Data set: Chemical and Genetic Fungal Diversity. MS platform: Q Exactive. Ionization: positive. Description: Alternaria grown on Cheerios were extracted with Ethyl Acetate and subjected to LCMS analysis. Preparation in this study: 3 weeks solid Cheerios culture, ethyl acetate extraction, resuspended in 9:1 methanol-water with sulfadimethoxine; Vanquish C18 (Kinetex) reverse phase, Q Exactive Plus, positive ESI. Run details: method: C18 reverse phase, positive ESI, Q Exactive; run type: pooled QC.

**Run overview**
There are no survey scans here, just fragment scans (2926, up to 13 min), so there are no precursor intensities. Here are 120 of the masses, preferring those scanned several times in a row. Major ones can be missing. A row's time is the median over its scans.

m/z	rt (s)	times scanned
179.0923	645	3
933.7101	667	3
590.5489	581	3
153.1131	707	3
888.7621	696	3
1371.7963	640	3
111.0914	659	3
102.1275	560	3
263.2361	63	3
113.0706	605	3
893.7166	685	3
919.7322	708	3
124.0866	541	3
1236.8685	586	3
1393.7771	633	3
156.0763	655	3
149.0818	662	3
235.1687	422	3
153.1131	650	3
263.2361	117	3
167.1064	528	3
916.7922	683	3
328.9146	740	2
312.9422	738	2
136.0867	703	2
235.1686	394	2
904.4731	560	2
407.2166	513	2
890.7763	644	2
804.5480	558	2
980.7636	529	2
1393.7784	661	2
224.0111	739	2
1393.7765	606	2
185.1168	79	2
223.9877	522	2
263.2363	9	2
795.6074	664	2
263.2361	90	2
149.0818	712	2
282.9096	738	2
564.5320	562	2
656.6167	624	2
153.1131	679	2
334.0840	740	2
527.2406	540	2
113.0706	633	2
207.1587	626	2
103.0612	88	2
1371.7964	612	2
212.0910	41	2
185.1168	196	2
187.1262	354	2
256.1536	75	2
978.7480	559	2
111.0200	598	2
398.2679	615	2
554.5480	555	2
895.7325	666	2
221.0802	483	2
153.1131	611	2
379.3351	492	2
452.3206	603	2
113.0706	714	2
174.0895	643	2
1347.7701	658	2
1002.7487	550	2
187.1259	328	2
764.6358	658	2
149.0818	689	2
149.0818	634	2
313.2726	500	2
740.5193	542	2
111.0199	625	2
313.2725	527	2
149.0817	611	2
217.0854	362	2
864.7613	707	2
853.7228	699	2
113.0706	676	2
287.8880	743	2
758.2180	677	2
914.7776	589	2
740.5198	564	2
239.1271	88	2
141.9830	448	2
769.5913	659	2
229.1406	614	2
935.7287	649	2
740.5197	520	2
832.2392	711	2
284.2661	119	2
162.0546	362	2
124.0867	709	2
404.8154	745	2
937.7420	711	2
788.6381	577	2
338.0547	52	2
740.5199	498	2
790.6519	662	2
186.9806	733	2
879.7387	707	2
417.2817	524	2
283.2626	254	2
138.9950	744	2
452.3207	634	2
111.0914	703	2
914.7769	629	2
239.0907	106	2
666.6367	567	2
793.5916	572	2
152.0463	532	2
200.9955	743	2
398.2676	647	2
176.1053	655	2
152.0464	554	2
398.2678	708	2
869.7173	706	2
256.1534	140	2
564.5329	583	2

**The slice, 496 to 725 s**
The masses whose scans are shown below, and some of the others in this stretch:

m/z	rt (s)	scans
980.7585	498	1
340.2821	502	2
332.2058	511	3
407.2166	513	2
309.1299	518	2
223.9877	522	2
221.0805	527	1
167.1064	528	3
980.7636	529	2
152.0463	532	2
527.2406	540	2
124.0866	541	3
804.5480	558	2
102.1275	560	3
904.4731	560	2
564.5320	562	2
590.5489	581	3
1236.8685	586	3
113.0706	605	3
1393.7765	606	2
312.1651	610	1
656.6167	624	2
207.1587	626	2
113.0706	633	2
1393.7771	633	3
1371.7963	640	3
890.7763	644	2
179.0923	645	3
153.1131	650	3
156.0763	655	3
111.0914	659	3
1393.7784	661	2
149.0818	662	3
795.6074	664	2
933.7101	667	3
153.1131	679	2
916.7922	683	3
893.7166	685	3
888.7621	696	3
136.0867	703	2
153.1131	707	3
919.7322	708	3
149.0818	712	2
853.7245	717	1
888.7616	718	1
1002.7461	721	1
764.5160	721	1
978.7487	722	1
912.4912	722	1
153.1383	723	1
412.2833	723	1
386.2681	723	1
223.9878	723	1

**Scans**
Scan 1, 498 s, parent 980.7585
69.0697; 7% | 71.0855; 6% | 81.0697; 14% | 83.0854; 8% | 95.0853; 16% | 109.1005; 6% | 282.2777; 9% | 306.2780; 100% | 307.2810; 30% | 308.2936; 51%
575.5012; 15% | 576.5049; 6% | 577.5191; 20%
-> Fragments with one fitting formula: 109.1005 C8H13+, 95.0853 C7H11+, 83.0854 C6H11+, 81.0697 C6H9+, 71.0855 C5H11+, 69.0697 C5H9+. Formula: undetermined. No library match.

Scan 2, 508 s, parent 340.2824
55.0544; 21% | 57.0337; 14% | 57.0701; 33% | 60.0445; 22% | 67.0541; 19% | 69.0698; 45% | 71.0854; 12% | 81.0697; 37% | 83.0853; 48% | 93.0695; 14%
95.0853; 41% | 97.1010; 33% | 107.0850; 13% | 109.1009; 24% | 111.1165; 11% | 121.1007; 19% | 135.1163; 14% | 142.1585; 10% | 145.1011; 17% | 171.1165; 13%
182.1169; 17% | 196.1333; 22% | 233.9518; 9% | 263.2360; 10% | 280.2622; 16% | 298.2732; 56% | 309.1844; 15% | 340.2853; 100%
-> Tentative composition C20H38NO3+. Estimated probability 0.80.
Peaks: 55.0544 = C4H7+; 57.0337 = C3H5O+; 57.0701 = C4H9+; 60.0445 = C2H6NO+; 67.0541 = C5H7+; 69.0698 = C5H9+; 71.0854 = C5H11+; 81.0697 = C6H9+; 83.0853 = C6H11+; 93.0695 = C7H9+; 95.0853 = C7H11+; 97.1010 = C7H13+; 107.0850 = C8H11+; 109.1009 = C8H13+; 111.1165 = C8H15+; 121.1007 = C9H13+; 135.1163 = C10H15+; 142.1585 = C9H20N+; 145.1011 = C11H13+; 171.1165 = C13H15+; 182.1169 = C10H16NO2+; 196.1333 = C11H18NO2+; 263.2360 = C18H31O+; 280.2622 = C18H34NO+; 298.2732 = C18H36NO2+; 340.2853 = precursor

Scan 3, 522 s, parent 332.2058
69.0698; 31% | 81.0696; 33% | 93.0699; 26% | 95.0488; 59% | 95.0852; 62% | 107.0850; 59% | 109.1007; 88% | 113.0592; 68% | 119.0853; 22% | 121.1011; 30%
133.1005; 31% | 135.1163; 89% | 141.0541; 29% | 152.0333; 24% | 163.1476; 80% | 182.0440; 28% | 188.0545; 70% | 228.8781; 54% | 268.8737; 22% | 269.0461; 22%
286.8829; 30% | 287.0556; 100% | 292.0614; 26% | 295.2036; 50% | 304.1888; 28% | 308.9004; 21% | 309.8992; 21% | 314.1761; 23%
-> Tentative composition C16H30NO6+. The call may need more than this one scan. Estimated probability 0.64.
Peaks: 69.0698 = C5H9+; 81.0696 = C6H9+; 93.0699 = C7H9+; 95.0488 = C6H7O+; 95.0852 = C7H11+; 107.0850 = C8H11+; 109.1007 = C8H13+; 113.0592 = C6H9O2+; 119.0853 = C9H11+; 121.1011 = C9H13+; 133.1005 = C10H13+; 135.1163 = C10H15+; 141.0541 = C7H9O3+; 152.0333 = C7H6NO3+; 163.1476 = C12H19+; 182.0440 = C8H8NO4+; 188.0545 = C7H10NO5+

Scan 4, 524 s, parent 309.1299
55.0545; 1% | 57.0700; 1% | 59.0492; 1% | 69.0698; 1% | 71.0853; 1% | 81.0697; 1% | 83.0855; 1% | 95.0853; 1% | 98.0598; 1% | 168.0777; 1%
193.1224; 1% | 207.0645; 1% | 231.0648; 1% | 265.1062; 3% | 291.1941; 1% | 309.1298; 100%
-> Tentative composition C14H22NaO6+. This scan alone may not settle the call. Estimated probability 0.73.
Peaks: 55.0545 = C4H7+; 57.0700 = C4H9+; 59.0492 = C3H7O+; 69.0698 = C5H9+; 71.0853 = C5H11+; 81.0697 = C6H9+; 83.0855 = C6H11+; 95.0853 = C7H11+; 168.0777 = C9H12O3+•; 193.1224 = C12H17O2+; 207.0645 = C11H11O4+; 309.1298 = precursor

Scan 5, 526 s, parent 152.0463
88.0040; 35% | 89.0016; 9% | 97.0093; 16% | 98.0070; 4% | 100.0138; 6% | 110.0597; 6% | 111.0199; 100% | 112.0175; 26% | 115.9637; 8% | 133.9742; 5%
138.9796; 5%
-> Tentative composition C6H11KNO+. Another ion of the same compound would help confirm this. Estimated probability 0.57.
Peaks: 111.0199 = C4H8KO+

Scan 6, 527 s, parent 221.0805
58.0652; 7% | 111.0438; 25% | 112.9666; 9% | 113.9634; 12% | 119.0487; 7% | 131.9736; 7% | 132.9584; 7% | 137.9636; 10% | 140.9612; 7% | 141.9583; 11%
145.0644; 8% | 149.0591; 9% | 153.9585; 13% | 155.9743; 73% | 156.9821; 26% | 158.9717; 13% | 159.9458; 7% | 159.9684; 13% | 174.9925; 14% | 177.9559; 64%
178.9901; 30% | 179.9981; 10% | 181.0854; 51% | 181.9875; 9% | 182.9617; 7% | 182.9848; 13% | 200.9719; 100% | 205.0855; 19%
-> Composition C12H13O4+; not identified further. This scan alone may not settle the call. Much of the strong signal is not assigned to this ion.

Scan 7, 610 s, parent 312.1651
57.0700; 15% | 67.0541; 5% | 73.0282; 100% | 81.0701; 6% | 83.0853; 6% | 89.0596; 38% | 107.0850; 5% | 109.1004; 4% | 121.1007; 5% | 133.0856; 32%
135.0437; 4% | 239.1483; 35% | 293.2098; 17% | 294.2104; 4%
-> Tentative composition C12H26NO8+. This scan alone may not settle the call. Estimated probability 0.69.
Peaks: 57.0700 = C4H9+; 67.0541 = C5H7+; 73.0282 = C3H5O2+; 81.0701 = C6H9+; 83.0853 = C6H11+; 89.0596 = C4H9O2+; 107.0850 = C8H11+; 109.1004 = C8H13+; 121.1007 = C9H13+; 133.0856 = C6H13O3+; 135.0437 = C8H7O2+; 239.1483 = C10H23O6+
Chance of each structure for C12H22O8 [M+NH4]+: O=COCCOCCOCCOCCOCCOC=O (in silico) 0.11; other 0.89

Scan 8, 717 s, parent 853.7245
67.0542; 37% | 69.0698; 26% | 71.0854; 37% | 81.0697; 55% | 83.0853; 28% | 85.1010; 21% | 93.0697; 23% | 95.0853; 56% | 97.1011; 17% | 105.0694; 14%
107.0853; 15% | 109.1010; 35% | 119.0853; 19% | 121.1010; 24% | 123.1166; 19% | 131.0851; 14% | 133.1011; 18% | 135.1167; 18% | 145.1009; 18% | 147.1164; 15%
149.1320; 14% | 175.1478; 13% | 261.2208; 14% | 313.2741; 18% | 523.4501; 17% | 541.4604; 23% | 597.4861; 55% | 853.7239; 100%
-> C53H98NaO6+; most likely C53H98O6 as [M+Na]+. No structure assigned. Estimated probability 0.71.
Peaks: 67.0542 = C5H7+; 69.0698 = C5H9+; 71.0854 = C5H11+; 81.0697 = C6H9+; 83.0853 = C6H11+; 85.1010 = C6H13+; 93.0697 = C7H9+; 95.0853 = C7H11+; 97.1011 = C7H13+; 105.0694 = C8H9+; 107.0853 = C8H11+; 109.1010 = C8H13+; 119.0853 = C9H11+; 121.1010 = C9H13+; 123.1166 = C9H15+; 131.0851 = C10H11+; 133.1011 = C10H13+; 135.1167 = C10H15+; 145.1009 = C11H13+; 147.1164 = C11H15+; 149.1320 = C11H17+; 175.1478 = C13H19+; 261.2208 = C18H29O+; 541.4604 = C36H61O3+; 853.7239 = precursor

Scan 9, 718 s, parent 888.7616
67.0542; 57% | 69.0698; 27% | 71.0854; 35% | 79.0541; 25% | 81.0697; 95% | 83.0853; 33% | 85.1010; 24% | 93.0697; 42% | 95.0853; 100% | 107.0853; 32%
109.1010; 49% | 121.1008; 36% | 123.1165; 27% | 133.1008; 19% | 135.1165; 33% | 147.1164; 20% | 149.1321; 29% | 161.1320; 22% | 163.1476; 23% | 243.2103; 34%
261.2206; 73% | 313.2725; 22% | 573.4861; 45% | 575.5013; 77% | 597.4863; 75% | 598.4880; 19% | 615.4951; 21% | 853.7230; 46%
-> Tentative composition C55H102NO7+.
Peaks: 67.0542 = C5H7+; 69.0698 = C5H9+; 71.0854 = C5H11+; 79.0541 = C6H7+; 81.0697 = C6H9+; 83.0853 = C6H11+; 85.1010 = C6H13+; 93.0697 = C7H9+; 95.0853 = C7H11+; 107.0853 = C8H11+; 109.1010 = C8H13+; 121.1008 = C9H13+; 123.1165 = C9H15+; 133.1008 = C10H13+; 135.1165 = C10H15+; 147.1164 = C11H15+; 149.1321 = C11H17+; 161.1320 = C12H17+; 163.1476 = C12H19+; 243.2103 = C18H27+; 261.2206 = C18H29O+; 313.2725 = C19H37O3+; 573.4861 = C37H65O4+; 575.5013 = C37H67O4+; 615.4951 = C39H67O5+

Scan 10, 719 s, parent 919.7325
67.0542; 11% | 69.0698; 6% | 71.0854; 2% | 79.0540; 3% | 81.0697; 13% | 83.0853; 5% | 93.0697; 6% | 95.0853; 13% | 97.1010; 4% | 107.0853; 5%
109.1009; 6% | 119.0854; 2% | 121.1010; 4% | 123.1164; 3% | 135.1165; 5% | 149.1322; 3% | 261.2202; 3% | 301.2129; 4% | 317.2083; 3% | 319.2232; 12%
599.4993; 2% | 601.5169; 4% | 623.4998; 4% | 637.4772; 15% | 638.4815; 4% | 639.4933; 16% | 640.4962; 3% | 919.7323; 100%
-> C57H100NaO7+; most likely C57H100O7 as [M+Na]+. No structure assigned. Estimated probability 0.76.
Peaks: 67.0542 = C5H7+; 69.0698 = C5H9+; 71.0854 = C5H11+; 79.0540 = C6H7+; 81.0697 = C6H9+; 83.0853 = C6H11+; 93.0697 = C7H9+; 95.0853 = C7H11+; 97.1010 = C7H13+; 107.0853 = C8H11+; 109.1009 = C8H13+; 119.0854 = C9H11+; 121.1010 = C9H13+; 123.1164 = C9H15+; 135.1165 = C10H15+; 149.1322 = C11H17+; 261.2202 = C18H29O+; 301.2129 = C18H30NaO2+; 317.2083 = C18H30NaO3+; 319.2232 = C18H32NaO3+; 599.4993 = C37H68NaO4+; 637.4772 = C39H66NaO5+; 639.4933 = C39H68NaO5+; 919.7323 = precursor

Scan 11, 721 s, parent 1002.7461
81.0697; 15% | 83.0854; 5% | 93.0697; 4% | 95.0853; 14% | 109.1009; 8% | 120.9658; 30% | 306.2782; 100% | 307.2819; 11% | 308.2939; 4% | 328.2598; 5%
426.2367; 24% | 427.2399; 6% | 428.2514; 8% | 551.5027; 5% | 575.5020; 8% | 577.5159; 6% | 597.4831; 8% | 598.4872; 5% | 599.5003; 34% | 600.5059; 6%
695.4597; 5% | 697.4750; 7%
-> Tentative composition C59H105NO9P+. Another ion of the same compound would help confirm this. Estimated probability 0.65.
Peaks: 81.0697 = C6H9+; 83.0854 = C6H11+; 93.0697 = C7H9+; 95.0853 = C7H11+; 109.1009 = C8H13+; 306.2782 = C20H36NO+; 308.2939 = C20H38NO+; 575.5020 = C37H67O4+; 577.5159 = C37H69O4+; 597.4831 = C32H70O7P+; 599.5003 = C39H67O4+

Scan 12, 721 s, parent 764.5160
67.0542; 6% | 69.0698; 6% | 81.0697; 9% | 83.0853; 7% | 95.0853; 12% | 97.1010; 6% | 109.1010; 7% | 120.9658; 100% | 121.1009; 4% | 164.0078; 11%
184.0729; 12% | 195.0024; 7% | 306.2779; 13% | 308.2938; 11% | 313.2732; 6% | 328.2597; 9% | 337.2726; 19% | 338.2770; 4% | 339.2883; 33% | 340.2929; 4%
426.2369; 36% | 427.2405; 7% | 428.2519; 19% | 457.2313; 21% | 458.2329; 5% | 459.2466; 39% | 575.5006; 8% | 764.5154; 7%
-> Tentative composition C41H76NNaO8P+. Estimated probability 0.78.
Peaks: 67.0542 = C5H7+; 69.0698 = C5H9+; 81.0697 = C6H9+; 83.0853 = C6H11+; 95.0853 = C7H11+; 97.1010 = C7H13+; 109.1010 = C8H13+; 121.1009 = C9H13+; 164.0078 = C2H8NNaO4P+; 195.0024 = C3H9NaO6P+; 306.2779 = C20H36NO+; 308.2938 = C20H38NO+; 313.2732 = C19H37O3+; 328.2597 = C20H35NNaO+; 337.2726 = C21H37O3+; 339.2883 = C21H39O3+; 426.2369 = C20H38NNaO5P+; 428.2519 = C20H40NNaO5P+; 457.2313 = C21H39NaO7P+; 459.2466 = C21H41NaO7P+; 764.5154 = precursor

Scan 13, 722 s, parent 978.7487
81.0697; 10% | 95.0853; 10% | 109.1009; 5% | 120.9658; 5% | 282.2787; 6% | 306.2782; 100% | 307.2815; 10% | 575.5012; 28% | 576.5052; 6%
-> C57H105NO9P+; most likely C57H104NO9P as [M+H]+. No structure assigned. Another ion of the same compound would help confirm this. Estimated probability 0.72.
Peaks: 81.0697 = C6H9+; 95.0853 = C7H11+; 109.1009 = C8H13+; 282.2787 = C18H36NO+; 306.2782 = C20H36NO+; 575.5012 = C37H67O4+

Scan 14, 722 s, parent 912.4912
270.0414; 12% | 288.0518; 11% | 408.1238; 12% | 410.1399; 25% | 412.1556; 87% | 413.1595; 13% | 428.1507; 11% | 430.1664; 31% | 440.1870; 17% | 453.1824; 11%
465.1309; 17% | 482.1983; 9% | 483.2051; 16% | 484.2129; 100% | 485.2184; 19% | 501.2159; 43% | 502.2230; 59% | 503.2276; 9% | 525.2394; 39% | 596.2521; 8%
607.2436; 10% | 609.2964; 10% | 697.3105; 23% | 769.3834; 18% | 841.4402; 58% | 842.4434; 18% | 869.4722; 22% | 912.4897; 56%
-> Formula: undetermined. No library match.

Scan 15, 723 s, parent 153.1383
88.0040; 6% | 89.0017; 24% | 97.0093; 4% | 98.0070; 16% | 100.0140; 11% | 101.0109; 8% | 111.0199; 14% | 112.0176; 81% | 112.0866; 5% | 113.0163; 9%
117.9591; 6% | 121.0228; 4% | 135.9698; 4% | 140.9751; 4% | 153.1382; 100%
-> Composition C9H17N2+; not identified further. Another ion of the same compound would help confirm this. Much of the strong signal is not assigned to this ion.

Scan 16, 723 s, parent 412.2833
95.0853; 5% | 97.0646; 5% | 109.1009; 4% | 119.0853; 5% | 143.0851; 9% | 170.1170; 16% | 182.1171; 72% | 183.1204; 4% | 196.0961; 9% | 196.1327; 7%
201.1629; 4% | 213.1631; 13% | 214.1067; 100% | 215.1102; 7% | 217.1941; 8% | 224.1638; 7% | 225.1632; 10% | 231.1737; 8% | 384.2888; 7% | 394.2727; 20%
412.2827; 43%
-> Composition C26H38NO3+; not identified further. Estimated probability 0.99.
Peaks: 95.0853 = C7H11+; 97.0646 = C6H9O+; 109.1009 = C8H13+; 119.0853 = C9H11+; 143.0851 = C11H11+; 170.1170 = C9H16NO2+; 182.1171 = C10H16NO2+; 196.0961 = C10H14NO3+; 196.1327 = C11H18NO2+; 201.1629 = C15H21+; 213.1631 = C16H21+; 217.1941 = C16H25+; 224.1638 = C13H22NO2+; 225.1632 = C17H21+; 231.1737 = C16H23O+; 384.2888 = C25H38NO2+; 394.2727 = C26H36NO2+; 412.2827 = precursor

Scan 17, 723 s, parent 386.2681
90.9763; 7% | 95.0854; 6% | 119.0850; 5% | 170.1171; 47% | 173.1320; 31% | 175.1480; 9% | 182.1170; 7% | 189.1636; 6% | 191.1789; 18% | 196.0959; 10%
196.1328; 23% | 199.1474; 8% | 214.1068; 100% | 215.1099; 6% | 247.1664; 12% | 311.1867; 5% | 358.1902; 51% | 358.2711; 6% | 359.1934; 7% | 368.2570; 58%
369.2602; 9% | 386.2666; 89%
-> C24H36NO3+; most likely C24H35NO3 as [M+H]+. No structure assigned. Estimated probability 0.90.
Peaks: 95.0854 = C7H11+; 119.0850 = C9H11+; 170.1171 = C9H16NO2+; 173.1320 = C13H17+; 175.1480 = C13H19+; 182.1170 = C10H16NO2+; 189.1636 = C14H21+; 191.1789 = C14H23+; 196.0959 = C10H14NO3+; 196.1328 = C11H18NO2+; 199.1474 = C15H19+; 368.2570 = C24H34NO2+; 386.2666 = precursor

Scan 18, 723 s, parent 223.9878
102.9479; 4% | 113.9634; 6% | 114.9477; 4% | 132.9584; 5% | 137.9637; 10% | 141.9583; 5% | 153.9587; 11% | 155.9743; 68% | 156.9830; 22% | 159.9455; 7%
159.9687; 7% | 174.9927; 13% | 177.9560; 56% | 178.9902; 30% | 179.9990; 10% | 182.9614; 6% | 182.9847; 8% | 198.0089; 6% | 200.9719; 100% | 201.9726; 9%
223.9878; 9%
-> Reads as inorganic or metal-containing ion. Estimated probability 0.80.

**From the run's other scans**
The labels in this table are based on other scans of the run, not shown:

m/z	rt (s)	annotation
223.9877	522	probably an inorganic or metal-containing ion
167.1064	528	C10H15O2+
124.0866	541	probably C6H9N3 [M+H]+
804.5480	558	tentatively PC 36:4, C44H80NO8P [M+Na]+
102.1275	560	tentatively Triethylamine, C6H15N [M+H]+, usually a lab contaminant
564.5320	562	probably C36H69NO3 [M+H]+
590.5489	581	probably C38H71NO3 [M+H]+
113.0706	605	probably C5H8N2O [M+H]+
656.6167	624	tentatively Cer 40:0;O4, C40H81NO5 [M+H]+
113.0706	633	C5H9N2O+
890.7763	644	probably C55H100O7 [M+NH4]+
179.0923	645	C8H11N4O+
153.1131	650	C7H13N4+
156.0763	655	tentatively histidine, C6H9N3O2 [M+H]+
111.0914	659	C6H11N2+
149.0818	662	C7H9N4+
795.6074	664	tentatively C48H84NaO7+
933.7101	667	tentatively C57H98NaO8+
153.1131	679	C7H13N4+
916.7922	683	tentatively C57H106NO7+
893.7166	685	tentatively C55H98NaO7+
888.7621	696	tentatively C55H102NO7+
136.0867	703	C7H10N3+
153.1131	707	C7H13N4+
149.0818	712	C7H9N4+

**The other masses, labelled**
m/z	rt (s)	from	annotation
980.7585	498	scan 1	unknown
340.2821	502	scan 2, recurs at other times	tentatively C20H38NO3+ (perhaps background, or a peak's tail)
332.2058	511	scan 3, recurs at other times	tentatively C16H30NO6+ (perhaps background, or a peak's tail)
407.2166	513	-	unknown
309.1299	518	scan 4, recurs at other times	tentatively C14H22NaO6+ (perhaps background, or a peak's tail)
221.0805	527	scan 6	probably C12H13O4+ (the spectrum may be mixed)
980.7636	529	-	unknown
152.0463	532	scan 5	tentatively C6H11KNO+
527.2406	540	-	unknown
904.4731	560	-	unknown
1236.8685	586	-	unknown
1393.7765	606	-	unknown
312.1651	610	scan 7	tentatively C12H26NO8+
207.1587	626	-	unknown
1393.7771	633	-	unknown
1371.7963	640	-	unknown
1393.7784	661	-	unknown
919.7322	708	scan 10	probably C57H100O7 [M+Na]+
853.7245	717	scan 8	probably C53H98O6 [M+Na]+
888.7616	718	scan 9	tentatively C55H102NO7+
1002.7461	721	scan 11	tentatively C59H105NO9P+
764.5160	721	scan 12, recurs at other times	tentatively C41H76NNaO8P+ (perhaps background, or a peak's tail)
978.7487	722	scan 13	probably C57H104NO9P [M+H]+
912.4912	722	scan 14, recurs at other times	unknown (perhaps background, or a peak's tail)
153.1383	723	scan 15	probably C9H17N2+ (the spectrum may be mixed)
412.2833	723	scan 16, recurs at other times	C26H38NO3+ (perhaps background, or a peak's tail)
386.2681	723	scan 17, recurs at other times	probably C24H35NO3 [M+H]+ (perhaps background, or a peak's tail)
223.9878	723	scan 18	probably an inorganic or metal-containing ion